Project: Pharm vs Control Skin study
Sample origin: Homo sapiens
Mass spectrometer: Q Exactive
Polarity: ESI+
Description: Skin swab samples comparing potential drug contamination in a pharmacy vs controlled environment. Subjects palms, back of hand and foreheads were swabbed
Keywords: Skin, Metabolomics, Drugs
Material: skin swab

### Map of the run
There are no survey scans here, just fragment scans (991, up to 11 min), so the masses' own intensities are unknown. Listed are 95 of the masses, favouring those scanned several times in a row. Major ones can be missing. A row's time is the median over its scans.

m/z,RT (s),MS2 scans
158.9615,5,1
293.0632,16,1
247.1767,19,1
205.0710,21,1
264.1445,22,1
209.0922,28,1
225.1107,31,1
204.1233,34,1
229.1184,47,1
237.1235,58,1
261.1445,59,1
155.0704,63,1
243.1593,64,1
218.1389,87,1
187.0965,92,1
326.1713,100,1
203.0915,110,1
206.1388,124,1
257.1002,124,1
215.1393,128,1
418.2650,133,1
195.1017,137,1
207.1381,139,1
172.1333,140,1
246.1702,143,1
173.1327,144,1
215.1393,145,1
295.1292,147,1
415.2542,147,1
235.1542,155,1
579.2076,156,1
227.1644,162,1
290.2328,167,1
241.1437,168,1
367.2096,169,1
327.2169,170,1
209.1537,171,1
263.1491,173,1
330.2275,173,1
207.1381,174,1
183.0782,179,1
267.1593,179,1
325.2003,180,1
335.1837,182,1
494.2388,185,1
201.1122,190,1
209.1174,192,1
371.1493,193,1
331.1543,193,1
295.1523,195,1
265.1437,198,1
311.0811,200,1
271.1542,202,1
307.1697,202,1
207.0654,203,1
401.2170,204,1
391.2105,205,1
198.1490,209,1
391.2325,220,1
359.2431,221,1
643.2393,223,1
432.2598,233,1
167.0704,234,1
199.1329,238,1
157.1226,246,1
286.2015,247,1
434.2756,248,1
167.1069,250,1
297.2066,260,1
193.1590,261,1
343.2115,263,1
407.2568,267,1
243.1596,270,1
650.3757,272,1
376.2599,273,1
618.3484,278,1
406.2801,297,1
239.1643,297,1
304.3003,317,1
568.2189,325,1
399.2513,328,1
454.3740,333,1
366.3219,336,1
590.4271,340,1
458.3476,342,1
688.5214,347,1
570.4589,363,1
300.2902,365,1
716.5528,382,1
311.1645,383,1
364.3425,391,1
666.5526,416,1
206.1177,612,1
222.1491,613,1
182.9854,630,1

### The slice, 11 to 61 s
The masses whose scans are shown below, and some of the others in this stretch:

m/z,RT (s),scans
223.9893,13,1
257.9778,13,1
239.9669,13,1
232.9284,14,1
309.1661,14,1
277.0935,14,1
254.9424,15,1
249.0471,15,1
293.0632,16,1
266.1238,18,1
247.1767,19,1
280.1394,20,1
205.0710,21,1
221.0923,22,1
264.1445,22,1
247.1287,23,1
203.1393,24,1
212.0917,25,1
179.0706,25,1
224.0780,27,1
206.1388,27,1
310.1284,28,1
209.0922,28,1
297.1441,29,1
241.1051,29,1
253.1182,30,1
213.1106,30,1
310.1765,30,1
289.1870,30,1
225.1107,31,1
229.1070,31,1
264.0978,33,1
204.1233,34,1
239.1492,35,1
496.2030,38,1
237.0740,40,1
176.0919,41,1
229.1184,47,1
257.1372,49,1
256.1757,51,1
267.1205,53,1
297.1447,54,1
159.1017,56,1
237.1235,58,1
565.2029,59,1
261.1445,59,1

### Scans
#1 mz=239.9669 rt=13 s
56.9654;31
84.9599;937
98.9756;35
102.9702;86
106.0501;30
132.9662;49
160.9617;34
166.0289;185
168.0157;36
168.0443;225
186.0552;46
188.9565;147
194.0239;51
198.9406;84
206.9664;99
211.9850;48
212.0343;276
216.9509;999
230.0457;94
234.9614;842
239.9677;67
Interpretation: Reads as inorganic or metal-containing ion.

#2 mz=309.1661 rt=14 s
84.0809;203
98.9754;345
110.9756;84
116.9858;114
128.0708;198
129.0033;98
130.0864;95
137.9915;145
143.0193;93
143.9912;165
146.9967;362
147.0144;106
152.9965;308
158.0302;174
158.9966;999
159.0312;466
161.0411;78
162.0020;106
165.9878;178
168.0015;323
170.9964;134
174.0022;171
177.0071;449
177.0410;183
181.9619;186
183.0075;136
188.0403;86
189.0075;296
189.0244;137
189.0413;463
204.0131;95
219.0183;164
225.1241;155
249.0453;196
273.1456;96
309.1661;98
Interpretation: Best ion formula, uncertain: C12H25N2O7+. The call may need more than this one scan. Much of the strong signal is not assigned to this ion.

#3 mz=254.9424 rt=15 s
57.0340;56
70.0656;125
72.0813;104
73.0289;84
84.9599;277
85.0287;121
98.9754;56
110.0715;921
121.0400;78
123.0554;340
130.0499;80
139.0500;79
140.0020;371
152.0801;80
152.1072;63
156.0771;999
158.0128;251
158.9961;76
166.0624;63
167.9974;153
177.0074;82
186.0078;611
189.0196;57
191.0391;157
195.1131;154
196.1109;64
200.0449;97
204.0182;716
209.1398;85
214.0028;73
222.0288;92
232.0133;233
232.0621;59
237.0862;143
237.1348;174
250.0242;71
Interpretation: No formula scored well. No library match.

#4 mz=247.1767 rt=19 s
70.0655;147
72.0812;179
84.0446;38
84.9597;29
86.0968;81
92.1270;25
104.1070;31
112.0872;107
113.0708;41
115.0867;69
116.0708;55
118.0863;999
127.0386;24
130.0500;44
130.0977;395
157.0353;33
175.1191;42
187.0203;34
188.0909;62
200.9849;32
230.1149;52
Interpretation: By mass alone: 130.0977 C5H12N3O+, 118.0863 C5H12NO2+, 116.0708 C5H10NO2+, 115.0867 C5H11N2O+, 112.0872 C5H10N3+, 86.0968 C5H12N+, 72.0812 C4H10N+, 70.0655 C4H8N+. Formula candidates: C10H23N4O3+, score 0.38. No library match.

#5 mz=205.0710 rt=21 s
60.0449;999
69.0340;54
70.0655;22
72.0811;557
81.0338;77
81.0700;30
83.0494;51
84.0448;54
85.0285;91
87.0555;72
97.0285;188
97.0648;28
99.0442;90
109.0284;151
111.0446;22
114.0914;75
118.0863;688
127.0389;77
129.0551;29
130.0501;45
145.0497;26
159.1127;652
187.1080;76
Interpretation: Ion formula C8H13O6+; adduct and structure open. A better scan would help confirm this. Much of the strong signal is not assigned to this ion.

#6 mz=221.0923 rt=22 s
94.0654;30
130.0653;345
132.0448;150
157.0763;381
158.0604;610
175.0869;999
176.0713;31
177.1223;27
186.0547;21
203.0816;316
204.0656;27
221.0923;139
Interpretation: [M+H]+ of C11H12N2O3; best candidate, uncertain: Oxindolylalanine, NC(CC1C(=O)Nc2ccccc21)C(=O)O. Likely class: Indoles and derivatives.
Fragment ions:
- 221.0923 precursor
- 203.0816 C11H11N2O2+ (loss of H2O)
- 175.0869 C10H11N2O+ (loss of CH2O2)
- 158.0604 C10H8NO+ (loss of CH5NO2)
- 157.0763 C10H9N2+ (loss of CH2O2 + H2O)
- 132.0448 C8H6NO+ (loss of C3H7NO2)
- 130.0653 C9H8N+ (loss of C2H5NO3)
Chance of each structure for C11H12N2O3 [M+H]+:
- 0.64 Oxindolylalanine, NC(CC1C(=O)Nc2ccccc21)C(=O)O
- 0.04 O=C(O)C1CC2c3ccccc3NOC2N1
- 0.04 2-(3-amino-2-oxo-3,4-dihydro-1H-quinolin-4-yl)acetic acid, NC1C(=O)Nc2ccccc2C1CC(=O)O
- 0.03 O=C(O)C1CC2(O)c3ccccc3NC2N1
- 0.25 other

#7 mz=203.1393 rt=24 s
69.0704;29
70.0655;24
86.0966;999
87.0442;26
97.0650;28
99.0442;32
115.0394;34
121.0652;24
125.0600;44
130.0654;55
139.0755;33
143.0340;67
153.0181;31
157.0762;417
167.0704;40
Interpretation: C9H19N2O3+; most likely C9H18N2O3 as [M+H]+. No structure assigned. A better scan would help confirm this.
Fragment ions:
- 125.0600 C7H9O2+
- 86.0966 C5H12N+ (loss of C4H7NO3)

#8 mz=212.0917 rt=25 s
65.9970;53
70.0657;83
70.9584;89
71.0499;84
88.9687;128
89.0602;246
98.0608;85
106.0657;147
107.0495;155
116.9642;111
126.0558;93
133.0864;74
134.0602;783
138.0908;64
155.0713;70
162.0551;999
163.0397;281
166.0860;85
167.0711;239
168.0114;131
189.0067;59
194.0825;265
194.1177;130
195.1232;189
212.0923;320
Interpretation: [M+H]+ of C10H13NO4; best candidate, uncertain: 2-amino-1-(4-hydroxy-3,5-dimethoxyphenyl)ethanone, COc1cc(C(=O)CN)cc(OC)c1O.
Fragment ions:
- 212.0923 precursor
- 167.0711 C9H11O3+ (loss of CH3NO)
- 166.0860 C9H12NO2+ (loss of CH2O2)
- 163.0397 C9H7O3+
- 162.0551 C9H8NO2+
- 155.0713 C8H11O3+ (loss of C2H3NO)
- 138.0908 C8H12NO+ (loss of C2H2O3)
- 134.0602 C8H8NO+ (loss of C2H6O3)
- 126.0558 C6H8NO2+ (loss of C4H6O2)
- 107.0495 C7H7O+ (loss of C3H7NO3)
- 106.0657 C7H8N+ (loss of C3H6O4)
- 98.0608 C5H8NO+ (loss of C5H6O3)
- 89.0602 C4H9O2+ (loss of C6H5NO2)
- 71.0499 C4H7O+ (loss of C6H7NO3)
- 70.0657 C4H8N+ (loss of C6H6O4)
- 65.9970 C3NO+ (loss of C7H14O3)
Chance of each structure for C10H13NO4 [M+H]+:
- 0.52 2-amino-1-(4-hydroxy-3,5-dimethoxyphenyl)ethanone, COc1cc(C(=O)CN)cc(OC)c1O
- 0.48 other

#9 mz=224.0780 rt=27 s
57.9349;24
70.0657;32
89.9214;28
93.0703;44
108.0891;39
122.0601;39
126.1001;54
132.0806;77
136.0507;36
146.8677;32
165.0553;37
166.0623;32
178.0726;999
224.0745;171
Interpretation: C8H10N5O3+; most likely C8H9N5O3 as [M+H]+. No structure assigned. The call may need more than this one scan.
Fragment ions:
- 178.0726 C7H8N5O+ (loss of CH2O2)
Chance of each structure for C8H9N5O3 [M+H]+:
- 0.35 2-[(6-oxo-1,7-dihydropurin-2-yl)amino]propanoic acid, CC(Nc1nc2nc[nH]c2c(=O)[nH]1)C(=O)O
- 0.06 N2-Carboxyethyl-guanine, O=C(O)CCNc1nc2nc[nH]c2c(=O)[nH]1
- 0.59 other

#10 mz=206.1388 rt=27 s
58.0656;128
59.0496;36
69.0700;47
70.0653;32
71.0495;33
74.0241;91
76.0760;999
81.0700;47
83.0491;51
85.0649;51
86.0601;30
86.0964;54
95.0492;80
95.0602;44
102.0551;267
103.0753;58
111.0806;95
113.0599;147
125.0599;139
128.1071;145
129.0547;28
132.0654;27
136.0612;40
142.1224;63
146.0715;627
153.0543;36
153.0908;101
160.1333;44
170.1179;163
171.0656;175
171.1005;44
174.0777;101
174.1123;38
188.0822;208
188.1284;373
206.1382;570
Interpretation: Tentatively Dexpanthenol, CC(C)(CO)C(O)C(=O)NCCCO or a related isomer (C9H19NO4, [M+H]+).
Fragment ions:
- 206.1382 precursor
- 188.1284 C9H18NO3+ (loss of H2O)
- 170.1179 C9H16NO2+ (loss of 2 H2O)
- 160.1333 C8H18NO2+ (loss of CH2O2)
- 153.0908 C9H13O2+ (loss of 2 H2O + NH3)
- 142.1224 C8H16NO+ (loss of CH2O2 + H2O)
- 128.1071 C7H14NO+ (loss of C2H6O3)
- 125.0599 C7H9O2+
- 113.0599 C6H9O2+
- 111.0806 C7H11O+
- 103.0753 C5H11O2+ (loss of C4H9NO2)
- 102.0551 C4H8NO2+ (loss of C5H12O2)
- 95.0492 C6H7O+
- 86.0964 C5H12N+ (loss of C4H8O4)
- 85.0649 C5H9O+ (loss of C4H11NO3)
- 83.0491 C5H7O+
- 81.0700 C6H9+
- 76.0760 C3H10NO+ (loss of C6H10O3)
- 74.0241 C2H4NO2+ (loss of C7H16O2)
- 69.0700 C5H9+ (loss of C4H11NO4)
- 58.0656 C3H8N+ (loss of C6H12O4)
Chance of each structure for C9H19NO4 [M+H]+:
- 0.17 Dexpanthenol, CC(C)(CO)C(O)C(=O)NCCCO
- 0.83 other

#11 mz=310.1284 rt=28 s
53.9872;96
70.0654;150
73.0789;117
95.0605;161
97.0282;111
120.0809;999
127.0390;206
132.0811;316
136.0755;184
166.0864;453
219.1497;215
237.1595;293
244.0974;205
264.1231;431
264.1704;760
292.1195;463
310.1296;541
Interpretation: C15H20NO6+; most likely C15H19NO6 as [M+H]+. No structure assigned.
Fragment ions:
- 310.1296 precursor
- 264.1231 C14H18NO4+ (loss of CH2O2)
- 244.0974 C14H14NO3+
- 166.0864 C9H12NO2+ (loss of C6H8O4)
- 136.0755 C8H10NO+ (loss of C7H10O5)
- 132.0811 C9H10N+ (loss of C6H10O6)
- 127.0390 C6H7O3+ (loss of C9H13NO3)
- 120.0809 C8H10N+ (loss of C7H10O6)
- 97.0282 C5H5O2+
- 70.0654 C4H8N+

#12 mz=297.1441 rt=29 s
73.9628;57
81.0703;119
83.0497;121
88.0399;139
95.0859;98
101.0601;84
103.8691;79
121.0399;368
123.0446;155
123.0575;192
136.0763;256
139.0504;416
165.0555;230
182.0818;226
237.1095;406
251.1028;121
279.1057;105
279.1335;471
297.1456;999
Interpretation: Mass differences fit H2O to 279.1335, C2H6O to 251.1028. By mass alone: 139.0504 C6H7N2O2+, 136.0763 C8H10NO+, 123.0446 C7H7O2+, 101.0601 C5H9O2+, 95.0859 C7H11+, 88.0399 C3H6NO2+, 83.0497 C5H7O+, 81.0703 C6H9+. No formula scored well. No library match.

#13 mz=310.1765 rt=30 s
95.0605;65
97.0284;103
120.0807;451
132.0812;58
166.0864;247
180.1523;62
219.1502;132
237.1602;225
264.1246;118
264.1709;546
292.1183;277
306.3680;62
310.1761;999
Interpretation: C15H24N3O4+; most likely C15H23N3O4 as [M+H]+. No structure assigned. Likely class: Carboxylic acids and derivatives.
Fragment ions:
- 310.1761 precursor
- 264.1709 C14H22N3O2+ (loss of CH2O2)
- 237.1602 C13H21N2O2+ (loss of C2H3NO2)
- 219.1502 C13H19N2O+ (loss of C2H5NO3)
- 166.0864 C9H12NO2+ (loss of C6H12N2O2)
- 132.0812 C9H10N+ (loss of C6H14N2O4)
- 120.0807 C8H10N+ (loss of C7H14N2O4)
- 97.0284 C5H5O2+
- 95.0605 C5H7N2+

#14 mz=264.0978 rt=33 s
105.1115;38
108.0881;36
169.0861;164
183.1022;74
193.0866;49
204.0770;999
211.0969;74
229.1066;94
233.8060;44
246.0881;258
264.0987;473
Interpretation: C12H14N3O4+; most likely C12H13N3O4 as [M+H]+. No structure assigned.
Fragment ions:
- 264.0987 precursor
- 246.0881 C12H12N3O3+ (loss of H2O)
- 204.0770 C10H10N3O2+ (loss of C2H4O2)
- 193.0866 C11H13O3+ (loss of CHN3O)
- 169.0861 C9H13O3+ (loss of C3HN3O)

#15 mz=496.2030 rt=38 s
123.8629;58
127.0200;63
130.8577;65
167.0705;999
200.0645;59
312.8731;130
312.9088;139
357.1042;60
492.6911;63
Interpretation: Best ion formula, uncertain: C20H34NO13+.
Fragment ions:
- 357.1042 C12H21O12+ (loss of C8H13NO)
- 167.0705 C9H11O3+

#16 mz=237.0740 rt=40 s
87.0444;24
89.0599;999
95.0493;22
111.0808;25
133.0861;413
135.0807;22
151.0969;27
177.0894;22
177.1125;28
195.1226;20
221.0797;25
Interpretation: By mass alone: 133.0861 C6H13O3+, 89.0599 C4H9O2+. No formula scored well. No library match.

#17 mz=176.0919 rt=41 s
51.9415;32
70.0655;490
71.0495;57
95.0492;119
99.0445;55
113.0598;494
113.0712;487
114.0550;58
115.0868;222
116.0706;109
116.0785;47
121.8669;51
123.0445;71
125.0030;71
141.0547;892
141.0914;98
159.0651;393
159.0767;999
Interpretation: Ion formula C7H14NO4+; adduct and structure open.
Fragment ions:
- 159.0651 C7H11O4+ (loss of NH3)
- 141.0547 C7H9O3+ (loss of H2O + NH3)
- 123.0445 C7H7O2+ (loss of 2 H2O + NH3)
- 113.0598 C6H9O2+ (loss of CH5NO2)
- 99.0445 C5H7O2+ (loss of C2H7NO2)
- 95.0492 C6H7O+
- 71.0495 C4H7O+ (loss of C3H7NO3)

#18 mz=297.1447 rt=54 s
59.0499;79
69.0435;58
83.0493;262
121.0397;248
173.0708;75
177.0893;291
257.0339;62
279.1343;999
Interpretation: Mass differences fit H2O to 279.1343. Formula candidates: C14H21N2O5+, score 0.90. Top candidate: [M+H]+ of C14H20N2O5. Under C14H21N2O5+: assigned ions: 279.1343 C14H19N2O4+, 121.0397 C6H5N2O+, 83.0493 C5H7O+, 59.0499 C3H7O+. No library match.

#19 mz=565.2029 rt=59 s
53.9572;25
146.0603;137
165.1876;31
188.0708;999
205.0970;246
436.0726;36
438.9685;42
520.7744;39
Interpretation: Formula candidates: C26H33N2O12+, score 0.34. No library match.

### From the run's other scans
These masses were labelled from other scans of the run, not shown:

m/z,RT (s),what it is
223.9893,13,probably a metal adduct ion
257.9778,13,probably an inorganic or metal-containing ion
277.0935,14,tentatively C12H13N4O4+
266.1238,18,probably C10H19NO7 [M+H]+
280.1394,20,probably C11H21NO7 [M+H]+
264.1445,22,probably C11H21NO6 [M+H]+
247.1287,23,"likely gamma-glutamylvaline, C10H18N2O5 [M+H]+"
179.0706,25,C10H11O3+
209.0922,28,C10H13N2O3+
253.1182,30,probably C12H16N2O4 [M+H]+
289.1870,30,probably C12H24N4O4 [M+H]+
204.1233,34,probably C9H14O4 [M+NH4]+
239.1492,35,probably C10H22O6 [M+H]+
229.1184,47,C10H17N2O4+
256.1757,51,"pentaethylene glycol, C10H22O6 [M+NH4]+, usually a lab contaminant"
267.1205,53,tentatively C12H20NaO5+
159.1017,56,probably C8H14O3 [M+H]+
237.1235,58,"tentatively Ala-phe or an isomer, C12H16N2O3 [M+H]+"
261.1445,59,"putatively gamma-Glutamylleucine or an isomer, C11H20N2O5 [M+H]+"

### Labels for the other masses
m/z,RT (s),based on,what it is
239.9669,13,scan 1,probably an inorganic or metal-containing ion
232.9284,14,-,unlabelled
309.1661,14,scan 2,tentatively C12H25N2O7+ (the spectrum may be mixed)
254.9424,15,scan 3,unlabelled
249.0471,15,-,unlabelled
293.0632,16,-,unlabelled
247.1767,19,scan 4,unlabelled
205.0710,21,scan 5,probably C8H13O6+ (the spectrum may be mixed)
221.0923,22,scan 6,"tentatively Oxindolylalanine, C11H12N2O3 [M+H]+"
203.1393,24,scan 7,probably C9H18N2O3 [M+H]+
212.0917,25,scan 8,"tentatively 2-amino-1-(4-hydroxy-3,5-dimethoxyphenyl)ethanone, C10H13NO4 [M+H]+"
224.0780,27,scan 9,probably C8H9N5O3 [M+H]+
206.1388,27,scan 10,"tentatively Dexpanthenol or an isomer, C9H19NO4 [M+H]+"
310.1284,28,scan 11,probably C15H19NO6 [M+H]+
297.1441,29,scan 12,unlabelled
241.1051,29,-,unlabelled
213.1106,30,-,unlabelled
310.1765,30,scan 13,probably C15H23N3O4 [M+H]+
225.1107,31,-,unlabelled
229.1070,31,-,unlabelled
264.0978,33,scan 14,probably C12H13N3O4 [M+H]+
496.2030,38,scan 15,tentatively C20H34NO13+
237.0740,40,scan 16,unlabelled
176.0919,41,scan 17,C7H14NO4+
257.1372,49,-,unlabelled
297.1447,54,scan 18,unlabelled
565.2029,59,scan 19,unlabelled